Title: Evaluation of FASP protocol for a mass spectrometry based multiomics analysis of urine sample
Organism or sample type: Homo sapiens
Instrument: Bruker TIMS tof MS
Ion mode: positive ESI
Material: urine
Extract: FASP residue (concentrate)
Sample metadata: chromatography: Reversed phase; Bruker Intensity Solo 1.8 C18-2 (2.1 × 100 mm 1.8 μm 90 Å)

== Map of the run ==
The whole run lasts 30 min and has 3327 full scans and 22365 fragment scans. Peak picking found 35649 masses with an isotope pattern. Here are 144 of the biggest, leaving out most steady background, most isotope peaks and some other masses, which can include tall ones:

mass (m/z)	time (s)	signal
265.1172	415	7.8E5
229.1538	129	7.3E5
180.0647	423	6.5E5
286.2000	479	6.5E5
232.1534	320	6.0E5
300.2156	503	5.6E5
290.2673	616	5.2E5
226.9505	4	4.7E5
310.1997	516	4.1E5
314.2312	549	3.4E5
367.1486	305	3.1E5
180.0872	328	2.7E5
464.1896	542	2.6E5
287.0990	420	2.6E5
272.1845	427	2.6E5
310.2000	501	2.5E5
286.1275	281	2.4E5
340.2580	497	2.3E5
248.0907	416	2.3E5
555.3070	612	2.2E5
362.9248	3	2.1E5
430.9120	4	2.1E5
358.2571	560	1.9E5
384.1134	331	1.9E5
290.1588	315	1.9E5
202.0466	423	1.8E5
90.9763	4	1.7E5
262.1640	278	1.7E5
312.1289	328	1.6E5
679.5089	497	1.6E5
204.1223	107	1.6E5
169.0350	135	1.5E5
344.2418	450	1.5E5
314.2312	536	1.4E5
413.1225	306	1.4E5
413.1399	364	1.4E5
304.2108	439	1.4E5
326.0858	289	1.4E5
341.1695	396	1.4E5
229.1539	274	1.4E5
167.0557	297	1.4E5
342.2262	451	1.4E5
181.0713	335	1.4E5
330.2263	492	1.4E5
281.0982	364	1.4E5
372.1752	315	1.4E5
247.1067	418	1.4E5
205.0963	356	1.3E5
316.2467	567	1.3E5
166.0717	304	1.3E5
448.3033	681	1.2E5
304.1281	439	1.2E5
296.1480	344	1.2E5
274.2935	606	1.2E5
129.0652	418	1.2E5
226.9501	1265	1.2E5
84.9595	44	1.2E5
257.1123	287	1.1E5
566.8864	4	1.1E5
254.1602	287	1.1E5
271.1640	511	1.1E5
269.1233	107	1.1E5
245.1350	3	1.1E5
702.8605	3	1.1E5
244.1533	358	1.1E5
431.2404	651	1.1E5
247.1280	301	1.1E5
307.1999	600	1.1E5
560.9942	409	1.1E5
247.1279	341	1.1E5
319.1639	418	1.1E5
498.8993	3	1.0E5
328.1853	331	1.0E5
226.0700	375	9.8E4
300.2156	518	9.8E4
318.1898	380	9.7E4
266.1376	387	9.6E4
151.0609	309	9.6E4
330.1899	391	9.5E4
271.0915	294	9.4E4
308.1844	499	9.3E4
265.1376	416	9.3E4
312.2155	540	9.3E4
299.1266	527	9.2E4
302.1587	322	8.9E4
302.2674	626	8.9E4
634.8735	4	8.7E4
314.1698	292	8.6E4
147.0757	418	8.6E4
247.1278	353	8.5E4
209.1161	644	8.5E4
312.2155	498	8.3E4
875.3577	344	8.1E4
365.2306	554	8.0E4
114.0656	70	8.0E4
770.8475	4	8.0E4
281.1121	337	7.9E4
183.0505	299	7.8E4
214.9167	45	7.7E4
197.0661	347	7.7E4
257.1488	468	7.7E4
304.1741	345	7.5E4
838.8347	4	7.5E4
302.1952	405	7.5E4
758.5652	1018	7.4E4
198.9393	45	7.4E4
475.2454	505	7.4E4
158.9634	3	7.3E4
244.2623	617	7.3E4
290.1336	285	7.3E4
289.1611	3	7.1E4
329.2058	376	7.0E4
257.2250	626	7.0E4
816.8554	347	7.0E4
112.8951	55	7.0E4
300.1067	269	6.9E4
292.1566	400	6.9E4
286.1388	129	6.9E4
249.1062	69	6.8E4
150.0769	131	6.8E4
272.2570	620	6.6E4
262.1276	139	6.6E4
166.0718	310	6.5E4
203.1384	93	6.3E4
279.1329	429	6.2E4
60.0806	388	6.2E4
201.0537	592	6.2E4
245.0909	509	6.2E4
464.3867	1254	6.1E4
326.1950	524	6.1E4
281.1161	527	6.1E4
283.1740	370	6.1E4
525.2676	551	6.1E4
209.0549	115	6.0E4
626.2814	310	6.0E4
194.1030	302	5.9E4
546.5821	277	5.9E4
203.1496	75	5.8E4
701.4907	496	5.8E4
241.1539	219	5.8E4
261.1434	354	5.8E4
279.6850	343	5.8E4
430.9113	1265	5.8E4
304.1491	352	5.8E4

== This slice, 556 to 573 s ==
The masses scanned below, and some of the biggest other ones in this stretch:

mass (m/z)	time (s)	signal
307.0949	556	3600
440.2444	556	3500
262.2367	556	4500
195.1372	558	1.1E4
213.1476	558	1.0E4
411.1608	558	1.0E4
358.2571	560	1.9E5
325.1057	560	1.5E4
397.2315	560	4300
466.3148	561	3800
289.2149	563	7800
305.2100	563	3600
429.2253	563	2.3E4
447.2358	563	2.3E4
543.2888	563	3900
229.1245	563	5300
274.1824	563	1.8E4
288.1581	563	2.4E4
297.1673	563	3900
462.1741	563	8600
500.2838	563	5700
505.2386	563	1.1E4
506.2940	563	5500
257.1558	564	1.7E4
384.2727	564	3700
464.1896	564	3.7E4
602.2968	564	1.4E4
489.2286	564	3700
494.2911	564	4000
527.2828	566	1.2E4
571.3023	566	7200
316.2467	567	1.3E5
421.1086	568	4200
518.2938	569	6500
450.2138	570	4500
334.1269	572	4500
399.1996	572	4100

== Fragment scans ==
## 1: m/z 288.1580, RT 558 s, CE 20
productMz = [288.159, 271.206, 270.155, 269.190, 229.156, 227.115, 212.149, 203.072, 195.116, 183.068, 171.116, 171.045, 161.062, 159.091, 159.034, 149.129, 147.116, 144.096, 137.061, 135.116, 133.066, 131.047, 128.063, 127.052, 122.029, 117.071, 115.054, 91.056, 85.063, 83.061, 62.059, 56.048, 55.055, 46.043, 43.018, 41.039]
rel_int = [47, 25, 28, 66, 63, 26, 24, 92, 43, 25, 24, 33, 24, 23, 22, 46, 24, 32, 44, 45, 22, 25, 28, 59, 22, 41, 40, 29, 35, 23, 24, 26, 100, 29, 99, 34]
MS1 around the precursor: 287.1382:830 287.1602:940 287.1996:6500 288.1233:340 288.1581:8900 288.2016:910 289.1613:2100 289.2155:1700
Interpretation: The ion is C17H22NO3+.

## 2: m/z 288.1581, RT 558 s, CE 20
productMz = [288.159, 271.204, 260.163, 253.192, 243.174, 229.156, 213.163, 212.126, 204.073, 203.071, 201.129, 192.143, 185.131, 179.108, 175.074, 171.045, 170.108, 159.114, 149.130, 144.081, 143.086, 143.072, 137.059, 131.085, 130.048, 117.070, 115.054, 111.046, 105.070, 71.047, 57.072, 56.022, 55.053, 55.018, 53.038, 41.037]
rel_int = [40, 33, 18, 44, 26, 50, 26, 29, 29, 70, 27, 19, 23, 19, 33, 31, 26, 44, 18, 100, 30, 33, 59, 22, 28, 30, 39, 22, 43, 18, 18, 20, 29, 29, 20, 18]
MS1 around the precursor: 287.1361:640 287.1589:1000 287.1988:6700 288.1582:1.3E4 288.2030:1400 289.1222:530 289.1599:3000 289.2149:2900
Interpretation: Precursor loses CO to 260.163. The ion is C17H22NO3+.

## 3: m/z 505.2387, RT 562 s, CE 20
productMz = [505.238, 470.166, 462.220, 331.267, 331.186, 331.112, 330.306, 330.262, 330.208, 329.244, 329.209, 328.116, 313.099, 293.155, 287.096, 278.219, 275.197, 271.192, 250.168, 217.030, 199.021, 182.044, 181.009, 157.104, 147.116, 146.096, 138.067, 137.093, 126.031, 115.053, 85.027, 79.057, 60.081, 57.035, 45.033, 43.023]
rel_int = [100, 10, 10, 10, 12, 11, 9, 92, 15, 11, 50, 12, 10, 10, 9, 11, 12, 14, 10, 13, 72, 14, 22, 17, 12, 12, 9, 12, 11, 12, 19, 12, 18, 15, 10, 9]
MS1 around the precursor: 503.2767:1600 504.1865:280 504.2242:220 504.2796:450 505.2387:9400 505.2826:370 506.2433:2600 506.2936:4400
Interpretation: Precursor loses C6H8O6 to 329.209. Best ion formula, uncertain: C25H38NaO9+. This scan alone may not settle the call.

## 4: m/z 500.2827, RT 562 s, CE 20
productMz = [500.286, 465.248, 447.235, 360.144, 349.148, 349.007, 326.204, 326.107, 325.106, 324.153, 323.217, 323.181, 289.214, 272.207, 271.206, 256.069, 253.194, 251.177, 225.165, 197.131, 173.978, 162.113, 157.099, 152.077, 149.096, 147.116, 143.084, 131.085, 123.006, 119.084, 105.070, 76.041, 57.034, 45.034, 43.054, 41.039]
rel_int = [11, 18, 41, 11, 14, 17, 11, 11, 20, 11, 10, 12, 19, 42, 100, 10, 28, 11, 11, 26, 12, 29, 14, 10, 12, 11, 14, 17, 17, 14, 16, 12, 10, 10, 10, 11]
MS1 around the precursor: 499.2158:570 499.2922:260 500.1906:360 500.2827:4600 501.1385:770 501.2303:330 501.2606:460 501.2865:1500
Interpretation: Best ion formula, uncertain: C25H42NO9+. (p = 0.57).
Ranked candidates for C25H38O9 [M+NH4]+: 0.31 11-beta-hydroxyandrosterone-3-glucuronide, CC12CC(O)C3C(CCC4CC(OC5OC(C(=O)O)C(O)C(O)C5O)CCC43C)C1CCC2=O; 0.04 CC12CCC3C(CCC4CC(OC5OC(C(=O)O)C(O)C(O)C5O)CC(O)C43C)C1CCC2=O; 0.03 CC12CC(O)C3C(CCC4CC(OC(=O)C(O)C(O)C(O)C(O)C=O)CCC43C)C1CCC2=O; 0.62 other

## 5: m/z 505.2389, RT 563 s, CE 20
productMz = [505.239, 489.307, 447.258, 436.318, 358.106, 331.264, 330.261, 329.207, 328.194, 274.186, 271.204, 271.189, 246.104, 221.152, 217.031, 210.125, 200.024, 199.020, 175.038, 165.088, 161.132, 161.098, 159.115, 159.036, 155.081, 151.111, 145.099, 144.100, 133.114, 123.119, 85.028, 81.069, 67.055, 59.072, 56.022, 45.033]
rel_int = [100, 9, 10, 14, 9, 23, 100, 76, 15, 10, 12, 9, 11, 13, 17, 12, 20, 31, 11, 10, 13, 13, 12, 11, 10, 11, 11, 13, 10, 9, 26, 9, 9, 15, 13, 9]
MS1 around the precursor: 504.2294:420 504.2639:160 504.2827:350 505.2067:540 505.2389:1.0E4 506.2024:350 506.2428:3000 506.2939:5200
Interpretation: Precursor loses C6H8O6 to 329.207. Best ion formula, uncertain: C25H38NaO9+. (p = 0.74)

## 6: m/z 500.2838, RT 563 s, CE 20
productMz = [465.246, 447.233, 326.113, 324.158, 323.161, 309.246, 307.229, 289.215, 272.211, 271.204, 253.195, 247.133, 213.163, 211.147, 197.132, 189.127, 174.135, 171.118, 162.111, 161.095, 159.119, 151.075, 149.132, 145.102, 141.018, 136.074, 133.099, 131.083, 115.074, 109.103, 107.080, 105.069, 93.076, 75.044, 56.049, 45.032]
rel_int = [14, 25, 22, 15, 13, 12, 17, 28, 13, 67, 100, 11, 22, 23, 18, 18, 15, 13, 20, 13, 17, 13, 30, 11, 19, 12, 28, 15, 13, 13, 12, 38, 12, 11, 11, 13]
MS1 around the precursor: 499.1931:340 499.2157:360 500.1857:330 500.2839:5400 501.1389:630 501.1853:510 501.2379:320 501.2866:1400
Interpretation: Precursor loses H2O + NH3 to 465.246. Best ion formula, uncertain: C25H42NO9+. (p = 0.54)

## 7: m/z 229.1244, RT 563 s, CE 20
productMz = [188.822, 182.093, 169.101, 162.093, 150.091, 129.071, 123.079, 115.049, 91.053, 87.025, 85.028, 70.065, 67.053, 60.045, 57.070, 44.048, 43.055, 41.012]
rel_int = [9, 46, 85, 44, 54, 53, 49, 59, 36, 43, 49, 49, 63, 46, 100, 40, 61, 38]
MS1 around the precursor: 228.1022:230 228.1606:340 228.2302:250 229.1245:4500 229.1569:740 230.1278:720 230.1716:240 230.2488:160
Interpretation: Fragments with one fitting formula: 85.028 C4H5O2+, 43.055 C3H7+.

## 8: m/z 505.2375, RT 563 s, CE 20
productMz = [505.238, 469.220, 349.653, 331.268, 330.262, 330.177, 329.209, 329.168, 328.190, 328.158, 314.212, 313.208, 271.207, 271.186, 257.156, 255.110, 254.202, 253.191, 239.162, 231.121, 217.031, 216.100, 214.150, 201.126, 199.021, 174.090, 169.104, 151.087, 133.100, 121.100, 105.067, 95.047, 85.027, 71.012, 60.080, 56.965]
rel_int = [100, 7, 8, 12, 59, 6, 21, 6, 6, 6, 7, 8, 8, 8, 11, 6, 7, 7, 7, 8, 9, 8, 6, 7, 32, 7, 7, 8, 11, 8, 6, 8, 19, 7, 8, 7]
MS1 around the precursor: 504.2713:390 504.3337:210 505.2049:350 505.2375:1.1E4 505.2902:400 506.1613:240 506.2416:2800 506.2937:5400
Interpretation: Best ion formula, uncertain: C25H38NaO9+. This scan alone may not settle the call.

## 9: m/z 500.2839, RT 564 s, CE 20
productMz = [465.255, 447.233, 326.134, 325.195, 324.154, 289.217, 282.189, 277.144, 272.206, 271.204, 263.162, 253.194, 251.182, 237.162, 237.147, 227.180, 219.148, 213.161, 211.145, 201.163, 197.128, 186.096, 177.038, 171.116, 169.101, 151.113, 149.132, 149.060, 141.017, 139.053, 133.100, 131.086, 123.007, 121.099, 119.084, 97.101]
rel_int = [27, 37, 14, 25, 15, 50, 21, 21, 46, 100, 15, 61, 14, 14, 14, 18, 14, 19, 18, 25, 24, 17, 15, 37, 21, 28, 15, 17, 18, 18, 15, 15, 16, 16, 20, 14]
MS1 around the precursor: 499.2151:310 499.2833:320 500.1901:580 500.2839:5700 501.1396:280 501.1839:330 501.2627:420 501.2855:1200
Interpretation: Best ion formula, uncertain: C25H42NO9+. (p = 0.57)

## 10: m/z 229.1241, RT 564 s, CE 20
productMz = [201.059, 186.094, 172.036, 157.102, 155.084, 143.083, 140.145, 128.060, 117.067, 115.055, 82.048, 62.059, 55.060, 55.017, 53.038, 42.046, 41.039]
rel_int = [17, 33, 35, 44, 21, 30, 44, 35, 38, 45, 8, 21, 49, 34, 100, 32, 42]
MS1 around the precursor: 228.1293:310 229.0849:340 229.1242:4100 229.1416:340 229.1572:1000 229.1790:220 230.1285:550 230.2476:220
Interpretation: Fragments with one fitting formula: 55.017 C3H3O+, 53.038 C4H5+.

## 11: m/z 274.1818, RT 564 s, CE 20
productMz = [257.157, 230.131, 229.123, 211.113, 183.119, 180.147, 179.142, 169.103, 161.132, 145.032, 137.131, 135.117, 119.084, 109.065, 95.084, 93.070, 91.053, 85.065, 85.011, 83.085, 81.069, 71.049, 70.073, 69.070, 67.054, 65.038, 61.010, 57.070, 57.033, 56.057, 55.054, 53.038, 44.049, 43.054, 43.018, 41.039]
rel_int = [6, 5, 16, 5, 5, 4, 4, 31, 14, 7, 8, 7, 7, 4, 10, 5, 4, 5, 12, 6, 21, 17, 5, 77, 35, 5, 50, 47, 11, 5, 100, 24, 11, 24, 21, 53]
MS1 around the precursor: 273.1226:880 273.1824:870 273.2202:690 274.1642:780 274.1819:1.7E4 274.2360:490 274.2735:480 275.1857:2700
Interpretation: Likely formula C14H27NO2S ([M+H]+, ion C14H28NO2S+). (p = 0.81)

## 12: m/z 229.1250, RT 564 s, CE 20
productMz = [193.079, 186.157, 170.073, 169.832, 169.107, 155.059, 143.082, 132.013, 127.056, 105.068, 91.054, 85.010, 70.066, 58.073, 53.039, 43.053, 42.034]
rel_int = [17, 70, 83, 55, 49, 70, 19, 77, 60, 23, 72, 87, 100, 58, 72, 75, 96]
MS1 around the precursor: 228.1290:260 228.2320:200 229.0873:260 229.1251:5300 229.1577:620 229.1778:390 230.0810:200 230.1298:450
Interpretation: Fragments with one fitting formula: 43.053 C3H7+.

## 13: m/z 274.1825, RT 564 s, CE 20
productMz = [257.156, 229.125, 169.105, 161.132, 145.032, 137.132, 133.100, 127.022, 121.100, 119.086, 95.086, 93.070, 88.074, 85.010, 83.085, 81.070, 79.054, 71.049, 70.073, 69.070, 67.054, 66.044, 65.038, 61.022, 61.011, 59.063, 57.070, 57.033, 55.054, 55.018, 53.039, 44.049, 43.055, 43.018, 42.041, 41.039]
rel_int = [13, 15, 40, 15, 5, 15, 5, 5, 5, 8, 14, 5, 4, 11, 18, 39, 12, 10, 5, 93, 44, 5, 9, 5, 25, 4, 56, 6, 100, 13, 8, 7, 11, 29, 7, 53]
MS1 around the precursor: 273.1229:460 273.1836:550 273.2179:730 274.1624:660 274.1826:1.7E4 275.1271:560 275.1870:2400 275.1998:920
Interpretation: The ion is C14H28NO2S+. (p = 0.94)

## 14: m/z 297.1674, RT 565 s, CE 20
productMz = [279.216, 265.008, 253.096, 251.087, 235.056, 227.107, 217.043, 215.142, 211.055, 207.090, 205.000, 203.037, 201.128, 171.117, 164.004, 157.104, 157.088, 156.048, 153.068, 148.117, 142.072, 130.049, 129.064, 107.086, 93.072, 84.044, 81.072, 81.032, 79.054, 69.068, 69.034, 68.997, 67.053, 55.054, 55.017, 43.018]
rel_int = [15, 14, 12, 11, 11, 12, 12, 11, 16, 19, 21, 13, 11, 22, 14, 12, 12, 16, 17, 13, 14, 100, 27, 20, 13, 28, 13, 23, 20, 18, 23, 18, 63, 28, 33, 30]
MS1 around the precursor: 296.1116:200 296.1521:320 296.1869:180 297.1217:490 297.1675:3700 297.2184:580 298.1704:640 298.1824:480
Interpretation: Fragments with one fitting formula: 84.044 C4H6NO+, 67.053 C5H7+, 55.054 C4H7+, 55.017 C3H3O+, 43.018 C2H3O+. Commonly read as 84.044 (glutamate or glutamine fragment), though other structures fit.

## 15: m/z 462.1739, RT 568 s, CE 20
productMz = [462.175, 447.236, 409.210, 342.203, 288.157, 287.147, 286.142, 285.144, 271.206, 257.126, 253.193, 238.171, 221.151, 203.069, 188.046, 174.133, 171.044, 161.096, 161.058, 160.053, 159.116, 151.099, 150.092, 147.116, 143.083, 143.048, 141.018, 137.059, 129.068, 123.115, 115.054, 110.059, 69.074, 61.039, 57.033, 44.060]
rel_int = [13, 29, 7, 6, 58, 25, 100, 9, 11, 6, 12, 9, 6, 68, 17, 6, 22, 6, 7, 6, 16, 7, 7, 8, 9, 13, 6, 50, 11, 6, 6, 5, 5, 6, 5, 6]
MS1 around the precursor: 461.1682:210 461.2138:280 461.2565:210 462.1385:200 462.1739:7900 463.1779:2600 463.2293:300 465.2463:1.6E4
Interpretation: Precursor loses C6H8O6 to 286.142. Fragments with one fitting formula: 159.116 C12H15+, 147.116 C11H15+, 115.054 C9H7+, 57.033 C3H5O+.

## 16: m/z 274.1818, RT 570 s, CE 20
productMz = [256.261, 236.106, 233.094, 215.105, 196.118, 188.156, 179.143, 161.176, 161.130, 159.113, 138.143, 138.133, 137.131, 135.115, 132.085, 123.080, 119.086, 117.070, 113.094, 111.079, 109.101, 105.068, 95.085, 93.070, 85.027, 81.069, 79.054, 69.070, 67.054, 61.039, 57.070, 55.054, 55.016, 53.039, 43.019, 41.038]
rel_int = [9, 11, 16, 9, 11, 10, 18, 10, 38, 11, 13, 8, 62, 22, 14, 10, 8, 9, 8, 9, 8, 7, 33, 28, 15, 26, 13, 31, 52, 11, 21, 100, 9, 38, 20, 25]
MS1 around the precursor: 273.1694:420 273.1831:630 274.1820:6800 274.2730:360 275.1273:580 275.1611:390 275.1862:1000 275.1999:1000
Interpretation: The ion is C14H28NO2S+. This scan alone may not settle the call. (p = 0.92)

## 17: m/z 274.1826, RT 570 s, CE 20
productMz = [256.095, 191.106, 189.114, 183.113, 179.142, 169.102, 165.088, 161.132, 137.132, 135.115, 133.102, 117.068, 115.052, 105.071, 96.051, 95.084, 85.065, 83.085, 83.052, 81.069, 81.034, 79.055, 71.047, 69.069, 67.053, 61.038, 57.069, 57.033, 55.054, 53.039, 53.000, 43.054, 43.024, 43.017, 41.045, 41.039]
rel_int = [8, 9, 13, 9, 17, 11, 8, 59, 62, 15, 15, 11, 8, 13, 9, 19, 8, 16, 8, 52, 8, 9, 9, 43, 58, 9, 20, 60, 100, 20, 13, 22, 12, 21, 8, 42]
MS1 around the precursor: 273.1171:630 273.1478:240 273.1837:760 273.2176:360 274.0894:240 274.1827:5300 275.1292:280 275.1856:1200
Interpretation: The ion is C14H28NO2S+. This scan alone may not settle the call. (p = 0.91)

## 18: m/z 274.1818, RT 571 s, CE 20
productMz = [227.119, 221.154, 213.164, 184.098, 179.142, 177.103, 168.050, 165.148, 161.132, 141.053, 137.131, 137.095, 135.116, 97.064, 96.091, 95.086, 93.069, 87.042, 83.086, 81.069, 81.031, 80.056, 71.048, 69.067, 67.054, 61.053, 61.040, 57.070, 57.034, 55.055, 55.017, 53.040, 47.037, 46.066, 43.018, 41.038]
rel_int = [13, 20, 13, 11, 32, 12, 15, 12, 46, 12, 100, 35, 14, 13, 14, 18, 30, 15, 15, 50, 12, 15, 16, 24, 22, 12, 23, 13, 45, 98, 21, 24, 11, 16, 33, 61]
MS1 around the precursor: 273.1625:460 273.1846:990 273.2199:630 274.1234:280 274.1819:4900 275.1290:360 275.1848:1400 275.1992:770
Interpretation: Likely formula C14H27NO2S ([M+H]+, ion C14H28NO2S+). This scan alone may not settle the call. (p = 0.75)

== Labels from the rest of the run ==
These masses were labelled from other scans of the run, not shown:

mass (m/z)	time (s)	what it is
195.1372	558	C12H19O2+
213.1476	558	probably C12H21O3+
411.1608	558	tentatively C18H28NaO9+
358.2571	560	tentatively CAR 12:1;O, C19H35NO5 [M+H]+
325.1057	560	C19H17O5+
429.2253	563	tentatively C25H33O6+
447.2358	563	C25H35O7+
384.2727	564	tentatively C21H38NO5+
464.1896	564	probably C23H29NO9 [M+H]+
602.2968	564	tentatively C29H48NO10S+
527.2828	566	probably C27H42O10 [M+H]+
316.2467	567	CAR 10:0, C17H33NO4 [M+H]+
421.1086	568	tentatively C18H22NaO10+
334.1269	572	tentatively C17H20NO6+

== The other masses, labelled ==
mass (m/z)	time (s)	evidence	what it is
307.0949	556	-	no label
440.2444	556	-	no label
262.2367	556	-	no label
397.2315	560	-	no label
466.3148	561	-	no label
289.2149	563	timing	probably an in-source fragment of the molecule that gives 500.2838 (tentatively C25H42NO9+)
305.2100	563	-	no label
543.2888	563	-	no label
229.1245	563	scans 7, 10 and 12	no label
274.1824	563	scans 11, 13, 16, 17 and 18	probably C14H27NO2S [M+H]+
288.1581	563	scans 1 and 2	probably C17H22NO3+
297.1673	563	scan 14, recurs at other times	no label (perhaps background, or a peak's tail)
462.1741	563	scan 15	no label
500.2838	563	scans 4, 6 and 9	tentatively C25H42NO9+
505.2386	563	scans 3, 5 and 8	tentatively C25H38NaO9+
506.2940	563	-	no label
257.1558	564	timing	probably [M+H-NH3]+ of the molecule that gives 274.1824 (C14H27NO2S)
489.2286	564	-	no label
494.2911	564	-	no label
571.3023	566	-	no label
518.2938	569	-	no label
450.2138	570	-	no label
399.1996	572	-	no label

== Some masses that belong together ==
- At 563 s, 2 masses probably come from one molecule, C14H27NO2S: 274.1824 [M+H]+ and 257.1558 [M+H-NH3]+.